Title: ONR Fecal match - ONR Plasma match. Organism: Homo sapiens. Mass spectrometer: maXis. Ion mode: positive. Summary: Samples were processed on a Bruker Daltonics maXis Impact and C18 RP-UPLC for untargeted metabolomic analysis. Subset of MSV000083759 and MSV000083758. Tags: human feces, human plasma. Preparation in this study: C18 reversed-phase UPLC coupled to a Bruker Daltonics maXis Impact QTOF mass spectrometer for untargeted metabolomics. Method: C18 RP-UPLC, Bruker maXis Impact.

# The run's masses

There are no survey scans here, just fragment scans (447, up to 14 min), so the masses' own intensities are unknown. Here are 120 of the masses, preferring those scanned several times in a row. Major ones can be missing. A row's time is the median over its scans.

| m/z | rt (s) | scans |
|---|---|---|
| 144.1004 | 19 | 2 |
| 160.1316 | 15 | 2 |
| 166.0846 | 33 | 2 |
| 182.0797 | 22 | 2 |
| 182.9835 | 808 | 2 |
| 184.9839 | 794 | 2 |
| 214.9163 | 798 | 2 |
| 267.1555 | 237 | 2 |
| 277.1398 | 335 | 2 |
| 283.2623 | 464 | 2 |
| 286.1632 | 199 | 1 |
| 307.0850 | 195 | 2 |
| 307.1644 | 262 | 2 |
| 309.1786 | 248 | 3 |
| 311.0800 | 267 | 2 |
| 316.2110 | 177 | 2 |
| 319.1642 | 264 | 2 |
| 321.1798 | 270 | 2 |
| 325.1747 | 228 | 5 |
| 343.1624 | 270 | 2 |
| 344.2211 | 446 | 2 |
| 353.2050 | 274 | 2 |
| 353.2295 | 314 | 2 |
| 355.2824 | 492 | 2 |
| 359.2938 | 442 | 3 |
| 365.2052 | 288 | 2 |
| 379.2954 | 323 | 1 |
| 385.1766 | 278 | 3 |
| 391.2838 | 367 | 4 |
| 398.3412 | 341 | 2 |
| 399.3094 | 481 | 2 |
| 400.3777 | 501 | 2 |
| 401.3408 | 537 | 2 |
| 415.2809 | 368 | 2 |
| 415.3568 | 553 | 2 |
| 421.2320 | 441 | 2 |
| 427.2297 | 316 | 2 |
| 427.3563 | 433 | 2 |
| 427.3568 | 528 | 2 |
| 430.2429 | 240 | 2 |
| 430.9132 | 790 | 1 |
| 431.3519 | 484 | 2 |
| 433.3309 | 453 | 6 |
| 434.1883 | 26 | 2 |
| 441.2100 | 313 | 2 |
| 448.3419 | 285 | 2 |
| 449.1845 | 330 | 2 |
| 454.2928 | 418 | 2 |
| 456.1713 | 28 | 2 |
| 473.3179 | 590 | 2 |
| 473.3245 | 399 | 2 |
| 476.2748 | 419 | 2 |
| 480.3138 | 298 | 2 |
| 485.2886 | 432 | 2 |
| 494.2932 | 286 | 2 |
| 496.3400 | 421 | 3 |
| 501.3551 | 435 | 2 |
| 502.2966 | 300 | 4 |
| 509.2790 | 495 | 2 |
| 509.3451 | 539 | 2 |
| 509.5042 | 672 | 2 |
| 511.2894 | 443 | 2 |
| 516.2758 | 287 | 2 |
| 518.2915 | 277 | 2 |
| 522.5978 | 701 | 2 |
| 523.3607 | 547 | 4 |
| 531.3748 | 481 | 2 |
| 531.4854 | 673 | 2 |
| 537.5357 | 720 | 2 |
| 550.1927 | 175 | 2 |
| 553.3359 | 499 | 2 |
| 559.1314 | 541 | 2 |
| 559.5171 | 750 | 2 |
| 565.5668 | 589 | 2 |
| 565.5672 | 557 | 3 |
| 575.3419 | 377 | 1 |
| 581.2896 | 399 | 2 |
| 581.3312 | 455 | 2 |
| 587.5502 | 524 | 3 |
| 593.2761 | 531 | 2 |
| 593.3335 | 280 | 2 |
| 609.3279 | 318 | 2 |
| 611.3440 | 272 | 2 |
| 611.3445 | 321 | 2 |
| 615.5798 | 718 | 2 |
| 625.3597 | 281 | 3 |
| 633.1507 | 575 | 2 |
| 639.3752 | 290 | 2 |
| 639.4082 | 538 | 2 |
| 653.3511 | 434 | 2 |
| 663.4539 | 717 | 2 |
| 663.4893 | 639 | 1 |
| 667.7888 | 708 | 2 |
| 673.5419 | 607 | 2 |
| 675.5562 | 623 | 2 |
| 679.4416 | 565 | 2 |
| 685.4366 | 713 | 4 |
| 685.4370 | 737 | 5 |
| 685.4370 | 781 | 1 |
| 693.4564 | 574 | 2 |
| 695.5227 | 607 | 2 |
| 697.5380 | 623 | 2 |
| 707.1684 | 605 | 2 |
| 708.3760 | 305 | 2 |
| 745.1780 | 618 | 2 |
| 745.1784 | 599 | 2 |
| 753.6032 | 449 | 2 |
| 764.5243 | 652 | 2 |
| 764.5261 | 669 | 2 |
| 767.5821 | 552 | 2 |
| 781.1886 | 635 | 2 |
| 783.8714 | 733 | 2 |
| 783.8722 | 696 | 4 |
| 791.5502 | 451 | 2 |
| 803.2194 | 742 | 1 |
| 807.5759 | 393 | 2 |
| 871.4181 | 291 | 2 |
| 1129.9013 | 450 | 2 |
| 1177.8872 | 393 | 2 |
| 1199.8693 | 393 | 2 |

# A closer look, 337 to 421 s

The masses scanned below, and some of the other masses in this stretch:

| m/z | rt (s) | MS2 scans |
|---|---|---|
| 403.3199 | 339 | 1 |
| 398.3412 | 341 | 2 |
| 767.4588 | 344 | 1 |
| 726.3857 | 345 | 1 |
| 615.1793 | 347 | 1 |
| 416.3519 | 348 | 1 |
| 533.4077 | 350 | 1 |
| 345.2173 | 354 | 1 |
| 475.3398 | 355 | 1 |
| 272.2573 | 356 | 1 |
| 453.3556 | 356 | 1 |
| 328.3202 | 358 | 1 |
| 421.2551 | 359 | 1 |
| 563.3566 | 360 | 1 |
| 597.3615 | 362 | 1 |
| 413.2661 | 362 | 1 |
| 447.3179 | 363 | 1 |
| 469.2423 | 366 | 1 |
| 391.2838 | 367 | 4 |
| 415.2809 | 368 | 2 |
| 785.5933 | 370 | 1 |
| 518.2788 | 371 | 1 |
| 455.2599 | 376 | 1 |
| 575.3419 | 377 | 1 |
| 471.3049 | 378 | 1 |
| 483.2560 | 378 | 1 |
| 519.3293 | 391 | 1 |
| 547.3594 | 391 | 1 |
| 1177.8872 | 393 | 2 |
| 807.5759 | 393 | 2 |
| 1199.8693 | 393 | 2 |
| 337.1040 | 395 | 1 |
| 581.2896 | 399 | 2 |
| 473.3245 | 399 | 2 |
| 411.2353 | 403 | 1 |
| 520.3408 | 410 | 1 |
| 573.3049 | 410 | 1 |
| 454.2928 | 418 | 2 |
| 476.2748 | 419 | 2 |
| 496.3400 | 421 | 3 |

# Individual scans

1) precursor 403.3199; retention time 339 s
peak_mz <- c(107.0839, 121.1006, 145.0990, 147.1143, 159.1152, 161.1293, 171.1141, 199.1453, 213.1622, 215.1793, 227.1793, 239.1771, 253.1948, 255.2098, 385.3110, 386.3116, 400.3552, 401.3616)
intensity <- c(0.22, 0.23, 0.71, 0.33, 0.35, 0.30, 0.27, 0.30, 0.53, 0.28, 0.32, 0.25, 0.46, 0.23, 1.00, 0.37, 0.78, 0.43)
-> C26H43O3+; most likely C26H46O5 as [M+H-2H2O]+. No structure assigned. Likely class: Steroids and steroid derivatives.
Assigned peaks:
107.0839 C8H11+
121.1006 C9H13+
145.0990 C11H13+
147.1143 C11H15+
159.1152 C12H15+
171.1141 C13H15+
199.1453 C15H19+
213.1622 C16H21+
215.1793 C16H23+
227.1793 C17H23+
255.2098 C19H27+
Ranked candidates for C26H46O5 [M+H-2H2O]+:
12% CC(CCC(O)CCO)C1CCC2C3C(O)CC4CC(O)CCC4(C)C3CC(O)C12C
4% CC(O)C(O)CCC(C)C1CCC2C3C(O)CC4CC(O)CCC4(C)C3CC(O)C12C
4% CC(CCCC(O)CO)C1CCC2C3C(O)CC4CC(O)CCC4(C)C3CC(O)C12C (in silico)
80% something else

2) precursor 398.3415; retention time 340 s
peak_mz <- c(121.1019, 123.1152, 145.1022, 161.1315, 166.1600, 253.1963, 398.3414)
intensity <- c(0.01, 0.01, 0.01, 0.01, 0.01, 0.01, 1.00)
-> Ion formula probably C27H44NO+.

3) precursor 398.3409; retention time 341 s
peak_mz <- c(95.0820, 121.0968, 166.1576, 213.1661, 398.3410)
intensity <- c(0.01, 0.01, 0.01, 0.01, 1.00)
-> Ion formula probably C27H44NO+. A better scan would help confirm this.

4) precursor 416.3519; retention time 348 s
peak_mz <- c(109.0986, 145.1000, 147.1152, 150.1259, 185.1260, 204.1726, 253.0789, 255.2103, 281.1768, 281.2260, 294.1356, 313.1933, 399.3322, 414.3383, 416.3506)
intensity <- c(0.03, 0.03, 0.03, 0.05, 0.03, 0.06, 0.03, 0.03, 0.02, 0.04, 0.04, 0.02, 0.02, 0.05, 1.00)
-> C27H46NO2+; most likely C27H45NO2 as [M+H]+. No structure assigned.

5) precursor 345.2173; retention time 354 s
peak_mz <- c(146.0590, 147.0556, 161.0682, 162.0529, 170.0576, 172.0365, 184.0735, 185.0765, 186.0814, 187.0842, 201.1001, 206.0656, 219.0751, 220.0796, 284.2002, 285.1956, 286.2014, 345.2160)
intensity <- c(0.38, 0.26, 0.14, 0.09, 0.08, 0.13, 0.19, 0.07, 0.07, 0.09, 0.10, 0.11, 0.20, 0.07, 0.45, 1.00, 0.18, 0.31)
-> C20H29N2O3+; most likely C20H28N2O3 as [M+H]+. No structure assigned.
Assigned peaks:
146.0590 C9H8NO+
162.0529 C9H8NO2+
170.0576 C11H8NO+
172.0365 C10H6NO2+
187.0842 C11H11N2O+
201.1001 C12H13N2O+
219.0751 C11H11N2O3+
284.2002 C19H26NO+ (CH3NO2 lost)
285.1956 C18H25N2O+ (C2H4O2 lost)
345.2160 C20H29N2O3+ precursor

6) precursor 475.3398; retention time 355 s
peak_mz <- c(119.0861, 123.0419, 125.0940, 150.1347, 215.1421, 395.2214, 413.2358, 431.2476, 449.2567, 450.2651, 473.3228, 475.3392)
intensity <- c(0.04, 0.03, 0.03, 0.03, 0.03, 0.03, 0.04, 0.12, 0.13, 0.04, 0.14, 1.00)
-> Ion formula probably C27H48NaO5+. This ion alone may not settle the call.

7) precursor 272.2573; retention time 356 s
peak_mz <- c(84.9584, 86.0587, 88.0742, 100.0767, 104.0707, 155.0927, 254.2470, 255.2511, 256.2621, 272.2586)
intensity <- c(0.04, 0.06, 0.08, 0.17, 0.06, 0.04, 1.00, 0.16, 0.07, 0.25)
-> C16H34NO2+; most likely C16H33NO2 as [M+H]+. No structure assigned.
Assigned peaks:
86.0587 C4H8NO+
88.0742 C4H10NO+
104.0707 C4H10NO2+
254.2470 C16H32NO+ (H2O lost)
272.2586 C16H34NO2+ precursor
Ranked candidates for C16H33NO2 [M+H]+:
11% CCCCCCCCCCCCN1CCOC(O)C1 (in silico)
89% something else

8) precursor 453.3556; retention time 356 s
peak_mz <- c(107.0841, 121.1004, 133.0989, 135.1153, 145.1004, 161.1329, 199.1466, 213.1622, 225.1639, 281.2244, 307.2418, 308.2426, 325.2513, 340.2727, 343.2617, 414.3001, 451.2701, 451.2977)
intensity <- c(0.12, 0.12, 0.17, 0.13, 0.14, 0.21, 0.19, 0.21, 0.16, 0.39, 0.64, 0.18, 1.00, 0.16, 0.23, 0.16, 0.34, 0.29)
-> Ion formula probably C27H49O5+. Some main peaks are unassigned, so the spectrum may be mixed.

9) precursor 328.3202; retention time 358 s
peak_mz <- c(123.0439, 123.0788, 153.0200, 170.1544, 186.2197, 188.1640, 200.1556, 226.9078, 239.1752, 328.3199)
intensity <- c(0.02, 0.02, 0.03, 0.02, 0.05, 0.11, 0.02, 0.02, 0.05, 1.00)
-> The ion is C20H42NO2+.
Assigned peaks:
123.0788 C8H11O+
186.2197 C12H28N+
188.1640 C10H22NO2+
328.3199 C20H42NO2+ precursor

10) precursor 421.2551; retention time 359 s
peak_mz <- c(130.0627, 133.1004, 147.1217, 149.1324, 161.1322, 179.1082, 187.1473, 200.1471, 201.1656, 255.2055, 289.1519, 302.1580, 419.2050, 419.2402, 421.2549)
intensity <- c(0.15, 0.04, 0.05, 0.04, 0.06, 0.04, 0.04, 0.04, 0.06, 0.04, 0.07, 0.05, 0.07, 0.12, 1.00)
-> The ion is C22H38NaO6+. A better scan would help confirm this.

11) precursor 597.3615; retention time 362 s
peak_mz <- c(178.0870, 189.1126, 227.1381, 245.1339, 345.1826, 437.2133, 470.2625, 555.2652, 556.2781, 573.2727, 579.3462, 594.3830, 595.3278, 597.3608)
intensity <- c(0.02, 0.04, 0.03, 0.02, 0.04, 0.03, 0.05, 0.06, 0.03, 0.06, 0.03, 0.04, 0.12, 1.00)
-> Ion formula probably C33H49N4O6+. A better scan would help confirm this.

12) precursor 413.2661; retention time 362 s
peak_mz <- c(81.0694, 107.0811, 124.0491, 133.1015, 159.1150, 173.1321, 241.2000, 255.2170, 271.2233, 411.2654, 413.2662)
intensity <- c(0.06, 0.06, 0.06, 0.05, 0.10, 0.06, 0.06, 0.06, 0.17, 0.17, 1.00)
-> Ion formula probably C24H38NaO4+. Likely class: Steroids and steroid derivatives.
Assigned peaks:
81.0694 C6H9+
159.1150 C12H15+
173.1321 C13H17+
271.2233 C16H31O3+
413.2662 C24H38NaO4+ precursor
Ranked candidates for C24H38O4 [M+Na]+:
15% 3a,7k-chenodeoxy-cholic-acid, CC(CCC(=O)O)C1CCC2C3C(=O)CC4CC(O)CCC4(C)C3CCC12C
85% something else

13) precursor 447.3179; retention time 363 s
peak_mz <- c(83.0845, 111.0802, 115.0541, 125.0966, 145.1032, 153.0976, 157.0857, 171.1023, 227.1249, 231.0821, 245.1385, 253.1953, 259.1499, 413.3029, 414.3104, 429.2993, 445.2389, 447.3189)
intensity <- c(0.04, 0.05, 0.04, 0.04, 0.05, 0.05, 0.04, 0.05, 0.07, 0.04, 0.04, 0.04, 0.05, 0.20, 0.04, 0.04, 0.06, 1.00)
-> Small ions: 115.0541 C9H7+, 111.0802 C7H11O+, 83.0845 C6H11+.

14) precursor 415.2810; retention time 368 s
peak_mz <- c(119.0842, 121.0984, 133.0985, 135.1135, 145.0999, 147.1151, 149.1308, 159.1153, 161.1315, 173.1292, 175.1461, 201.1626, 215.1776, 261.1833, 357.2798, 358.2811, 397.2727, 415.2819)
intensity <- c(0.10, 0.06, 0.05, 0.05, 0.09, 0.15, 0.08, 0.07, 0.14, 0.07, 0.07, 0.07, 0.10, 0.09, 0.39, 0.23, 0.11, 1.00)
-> The ion is C24H40NaO4+. Likely class: Steroids and steroid derivatives.
Assigned peaks:
119.0842 C9H11+
145.0999 C11H13+
147.1151 C11H15+
149.1308 C11H17+
159.1153 C12H15+
161.1315 C12H17+
175.1461 C13H19+
201.1626 C15H21+
215.1776 C16H23+
261.1833 C17H25O2+
415.2819 C24H40NaO4+ precursor

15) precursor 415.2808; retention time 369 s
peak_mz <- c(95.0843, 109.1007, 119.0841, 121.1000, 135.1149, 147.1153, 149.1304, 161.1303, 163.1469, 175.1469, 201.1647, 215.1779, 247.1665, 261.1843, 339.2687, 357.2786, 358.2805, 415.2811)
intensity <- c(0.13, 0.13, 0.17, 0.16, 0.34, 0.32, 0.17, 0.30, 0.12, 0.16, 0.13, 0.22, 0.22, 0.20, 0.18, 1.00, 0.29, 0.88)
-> ChenoDeoxyCholic acid, CC(CCC(=O)O)C1CCC2C3C(O)CC4CC(O)CCC4(C)C3CCC12C or a close isomer (C24H40O4, [M+Na]+). Likely class: Steroids and steroid derivatives.
Assigned peaks:
95.0843 C7H11+
109.1007 C8H13+
119.0841 C9H11+
121.1000 C9H13+
135.1149 C10H15+
147.1153 C11H15+
149.1304 C11H17+
161.1303 C12H17+
163.1469 C12H19+
175.1469 C13H19+
215.1779 C16H23+
261.1843 C17H25O2+
357.2786 C24H37O2+
415.2811 C24H40NaO4+ precursor

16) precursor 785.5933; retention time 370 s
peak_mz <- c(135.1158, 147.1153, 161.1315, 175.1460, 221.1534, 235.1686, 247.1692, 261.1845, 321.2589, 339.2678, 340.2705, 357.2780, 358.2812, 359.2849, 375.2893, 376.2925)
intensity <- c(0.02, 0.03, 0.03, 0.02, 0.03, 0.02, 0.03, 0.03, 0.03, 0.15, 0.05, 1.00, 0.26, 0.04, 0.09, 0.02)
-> Comes out with scan 15, and the two masses fit one molecule, C24H40O4, as [M+Na]+ there and [2M+H]+ here. That would make the ion C48H81O8+.
Assigned peaks:
339.2678 C24H35O+
357.2780 C24H37O2+

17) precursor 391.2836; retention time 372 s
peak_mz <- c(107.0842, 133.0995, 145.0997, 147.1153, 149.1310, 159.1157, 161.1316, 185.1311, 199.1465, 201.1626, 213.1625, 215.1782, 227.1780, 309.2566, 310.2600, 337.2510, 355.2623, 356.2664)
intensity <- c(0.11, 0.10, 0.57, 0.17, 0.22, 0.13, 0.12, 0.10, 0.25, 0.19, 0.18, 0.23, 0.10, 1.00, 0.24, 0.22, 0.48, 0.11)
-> Level 2: 12-Ketolithocholic acid | C24H38O4 | [M+H]+ | C1CC(C(C)CCC(=O)O)C2(C)C(=O)CC3C(CCC4CC(O)CCC43C)C12. Belongs to Lipids and lipid-like molecules / Steroids and steroid derivatives.
Assigned peaks:
107.0842 C8H11+
133.0995 C10H13+
145.0997 C11H13+
147.1153 C11H15+
149.1310 C11H17+
159.1157 C12H15+
161.1316 C12H17+
185.1311 C14H17+
199.1465 C15H19+
201.1626 C15H21+
213.1625 C16H21+
215.1782 C16H23+
227.1780 C17H23+
309.2566 C23H33+
337.2510 C24H33O+ (3 H2O lost)
355.2623 C24H35O2+ (2 H2O lost)

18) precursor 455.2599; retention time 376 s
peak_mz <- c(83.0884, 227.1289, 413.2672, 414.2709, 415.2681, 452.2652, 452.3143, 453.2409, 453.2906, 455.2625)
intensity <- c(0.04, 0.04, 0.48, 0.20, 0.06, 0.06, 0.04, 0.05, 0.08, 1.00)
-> Ranked ion formulas (unconfirmed): C27H36KN4+, score 0.54. The first would be C27H36N4 as [M+K]+.

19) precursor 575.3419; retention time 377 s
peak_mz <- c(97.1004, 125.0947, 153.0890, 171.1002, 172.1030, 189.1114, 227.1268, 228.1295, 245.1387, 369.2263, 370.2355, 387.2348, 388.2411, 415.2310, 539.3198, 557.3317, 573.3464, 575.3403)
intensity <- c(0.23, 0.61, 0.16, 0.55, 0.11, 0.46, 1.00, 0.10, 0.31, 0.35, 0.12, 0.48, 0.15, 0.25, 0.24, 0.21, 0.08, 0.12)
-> Ion formula probably C29H51O11+.
Assigned peaks:
97.1004 C7H13+
125.0947 C8H13O+
153.0890 C9H13O2+
171.1002 C9H15O3+
189.1114 C9H17O4+
227.1268 C12H19O4+
369.2263 C20H33O6+
387.2348 C20H35O7+
415.2310 C21H35O8+
539.3198 C29H47O9+ (2 H2O lost)
557.3317 C29H49O10+ (H2O lost)
575.3403 C29H51O11+ precursor

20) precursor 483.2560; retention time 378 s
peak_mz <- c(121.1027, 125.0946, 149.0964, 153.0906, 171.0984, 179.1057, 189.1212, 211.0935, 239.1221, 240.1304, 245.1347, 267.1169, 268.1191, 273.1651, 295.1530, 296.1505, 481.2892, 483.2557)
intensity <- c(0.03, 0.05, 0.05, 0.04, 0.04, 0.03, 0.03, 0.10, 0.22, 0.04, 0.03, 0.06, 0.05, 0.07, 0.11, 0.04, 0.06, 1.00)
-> C23H40NaO9+; most likely C23H40O9 as [M+Na]+. No structure assigned. Likely class: Glycerolipids. A better scan would help confirm this.
Assigned peaks:
125.0946 C8H13O+
153.0906 C9H13O2+
171.0984 C7H16NaO3+
179.1057 C11H15O2+
239.1221 C11H20NaO4+
267.1169 C12H20NaO5+
295.1530 C16H23O5+
483.2557 C23H40NaO9+ precursor

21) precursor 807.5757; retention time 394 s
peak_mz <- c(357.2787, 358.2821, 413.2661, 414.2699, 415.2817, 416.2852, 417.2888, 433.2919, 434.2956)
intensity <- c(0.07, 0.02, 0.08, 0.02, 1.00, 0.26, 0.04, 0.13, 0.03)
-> The ion is C48H80NaO8+. Likely class: Steroids and steroid derivatives.
Assigned peaks:
413.2661 C26H37O4+
415.2817 C26H39O4+

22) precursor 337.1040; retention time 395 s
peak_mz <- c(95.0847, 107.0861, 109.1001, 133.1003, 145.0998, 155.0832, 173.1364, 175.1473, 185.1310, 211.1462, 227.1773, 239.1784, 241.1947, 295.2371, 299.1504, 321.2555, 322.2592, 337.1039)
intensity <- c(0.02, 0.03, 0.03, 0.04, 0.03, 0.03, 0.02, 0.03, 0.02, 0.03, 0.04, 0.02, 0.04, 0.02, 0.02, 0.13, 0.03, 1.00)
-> The ion is C18H18NaO5+. A better scan would help confirm this.

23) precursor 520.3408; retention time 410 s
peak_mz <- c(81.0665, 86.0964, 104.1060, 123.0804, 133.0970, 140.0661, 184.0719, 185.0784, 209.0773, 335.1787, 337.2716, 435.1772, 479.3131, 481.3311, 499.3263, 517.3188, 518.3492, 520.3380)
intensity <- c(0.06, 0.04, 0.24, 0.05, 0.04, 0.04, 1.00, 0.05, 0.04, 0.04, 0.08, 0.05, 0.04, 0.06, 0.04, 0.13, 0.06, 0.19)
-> [M+H]+ of LPC 18:2, C26H50NO7P (rule-based lipid annotation). The chain is known only by its carbons and double bonds.
Assigned peaks:
86.0964 C5H12N+
104.1060 C5H14NO+
123.0804 C8H11O+
184.0719 C5H15NO4P+
185.0784 C9H13O4+
337.2716 C21H37O3+
520.3380 C26H51NO7P+ precursor

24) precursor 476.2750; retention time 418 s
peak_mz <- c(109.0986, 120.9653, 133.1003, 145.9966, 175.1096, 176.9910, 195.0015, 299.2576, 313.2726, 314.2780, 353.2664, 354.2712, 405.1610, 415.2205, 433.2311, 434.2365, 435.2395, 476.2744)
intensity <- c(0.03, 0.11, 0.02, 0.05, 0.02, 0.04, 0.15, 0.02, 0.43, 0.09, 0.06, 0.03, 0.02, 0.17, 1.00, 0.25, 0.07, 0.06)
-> C21H44NO7P, [M+Na]+: LPE 16:0 or an isomer (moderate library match). Belongs to lysophosphatidylethanolamine.
Assigned peaks:
145.9966 C2H6NNaO3P+
176.9910 C3H7NaO5P+
195.0015 C3H9NaO6P+
313.2726 C19H37O3+
415.2205 C19H37NaO6P+ (C2H7NO lost)
433.2311 C19H39NaO7P+ (C2H5N lost)
476.2744 C21H44NNaO7P+ precursor

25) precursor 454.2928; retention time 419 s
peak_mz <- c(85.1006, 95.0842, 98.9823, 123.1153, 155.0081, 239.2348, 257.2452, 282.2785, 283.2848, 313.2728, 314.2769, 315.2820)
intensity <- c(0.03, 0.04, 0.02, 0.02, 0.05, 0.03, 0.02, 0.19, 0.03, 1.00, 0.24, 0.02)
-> Appears at about the same time as scan 24, and together they fit one molecule, C21H44NO7P, as [M+Na]+ there and [M+H]+ here. [M+H]+ of LPE 16:0, C21H44NO7P (rule-based lipid annotation).
Assigned peaks:
95.0842 C7H11+
155.0081 C3H8O5P+
282.2785 C18H36NO+
313.2728 C19H37O3+

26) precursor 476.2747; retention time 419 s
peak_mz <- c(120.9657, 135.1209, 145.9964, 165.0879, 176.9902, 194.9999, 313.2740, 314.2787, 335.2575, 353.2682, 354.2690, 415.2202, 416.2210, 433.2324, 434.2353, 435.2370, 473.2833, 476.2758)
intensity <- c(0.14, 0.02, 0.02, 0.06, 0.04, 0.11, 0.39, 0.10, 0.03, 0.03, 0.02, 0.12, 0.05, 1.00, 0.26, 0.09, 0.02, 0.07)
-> Appears at about the same time as scan 25, and together they fit one molecule, C21H44NO7P, as [M+H]+ there and [M+Na]+ here. A weak lead: LPE 16:0, C21H44NO7P, [M+Na]+.
Assigned peaks:
165.0879 C8H14NaO2+
194.9999 C3H9NaO6P+
415.2202 C19H37NaO6P+ (C2H7NO lost)
433.2324 C19H39NaO7P+ (C2H5N lost)
476.2758 C21H44NNaO7P+ precursor

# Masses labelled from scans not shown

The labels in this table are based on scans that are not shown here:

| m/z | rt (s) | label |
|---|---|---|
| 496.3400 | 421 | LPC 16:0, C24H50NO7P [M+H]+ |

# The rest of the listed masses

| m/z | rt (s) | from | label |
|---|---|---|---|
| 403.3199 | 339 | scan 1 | probably C26H46O5 [M+H-2H2O]+ |
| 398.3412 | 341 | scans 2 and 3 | tentatively C27H44NO+ |
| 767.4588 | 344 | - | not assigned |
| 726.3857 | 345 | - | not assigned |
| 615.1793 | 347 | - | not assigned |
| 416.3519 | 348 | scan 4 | probably C27H45NO2 [M+H]+ |
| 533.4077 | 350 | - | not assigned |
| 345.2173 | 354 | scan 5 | probably C20H28N2O3 [M+H]+ |
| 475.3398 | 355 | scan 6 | tentatively C27H48NaO5+ |
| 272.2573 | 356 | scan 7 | probably C16H33NO2 [M+H]+ |
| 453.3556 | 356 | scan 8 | tentatively C27H49O5+ (the spectrum may be mixed) |
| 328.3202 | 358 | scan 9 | C20H42NO2+ |
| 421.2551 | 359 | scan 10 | probably C22H38NaO6+ |
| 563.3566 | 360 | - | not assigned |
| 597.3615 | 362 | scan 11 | tentatively C33H49N4O6+ |
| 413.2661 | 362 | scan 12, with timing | probably [M+Na]+ of the molecule that gives 391.2838 (putatively 12-Ketolithocholic acid) |
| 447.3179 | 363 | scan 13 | not assigned |
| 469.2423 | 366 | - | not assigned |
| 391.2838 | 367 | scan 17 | putatively 12-Ketolithocholic acid, C24H38O4 [M+H]+ |
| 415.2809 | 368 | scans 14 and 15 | ChenoDeoxyCholic acid or an isomer, C24H40O4 [M+Na]+ |
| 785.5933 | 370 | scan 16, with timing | probably [2M+H]+ of the molecule that gives 415.2809 (ChenoDeoxyCholic acid or an isomer) |
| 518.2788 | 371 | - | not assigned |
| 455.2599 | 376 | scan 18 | not assigned |
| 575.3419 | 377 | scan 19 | tentatively C29H51O11+ |
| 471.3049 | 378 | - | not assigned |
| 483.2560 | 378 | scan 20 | probably C23H40O9 [M+Na]+ |
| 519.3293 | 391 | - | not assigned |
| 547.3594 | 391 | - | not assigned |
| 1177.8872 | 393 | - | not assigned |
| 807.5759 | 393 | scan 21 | C48H80NaO8+ |
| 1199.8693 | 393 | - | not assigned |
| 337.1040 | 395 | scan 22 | probably C18H18NaO5+ |
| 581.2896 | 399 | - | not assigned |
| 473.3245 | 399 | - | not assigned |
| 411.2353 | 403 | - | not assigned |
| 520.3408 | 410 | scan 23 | LPC 18:2, C26H50NO7P [M+H]+ |
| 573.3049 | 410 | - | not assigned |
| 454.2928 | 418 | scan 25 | LPE 16:0, C21H44NO7P [M+H]+ |
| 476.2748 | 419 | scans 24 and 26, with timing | probably [M+Na]+ of the molecule that gives 454.2928 (LPE 16:0) |

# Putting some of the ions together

- At 367 s, 2 masses probably come from one molecule, putatively 12-Ketolithocholic acid (C24H38O4): 391.2838 [M+H]+ and 413.2661 [M+Na]+.
- At 368 s, 2 masses probably come from one molecule, ChenoDeoxyCholic acid or an isomer (C24H40O4): 415.2809 [M+Na]+ and 785.5933 [2M+H]+.
- At 418 s, 2 masses probably come from one molecule, LPE 16:0 (C21H44NO7P): 454.2928 [M+H]+ and 476.2748 [M+Na]+.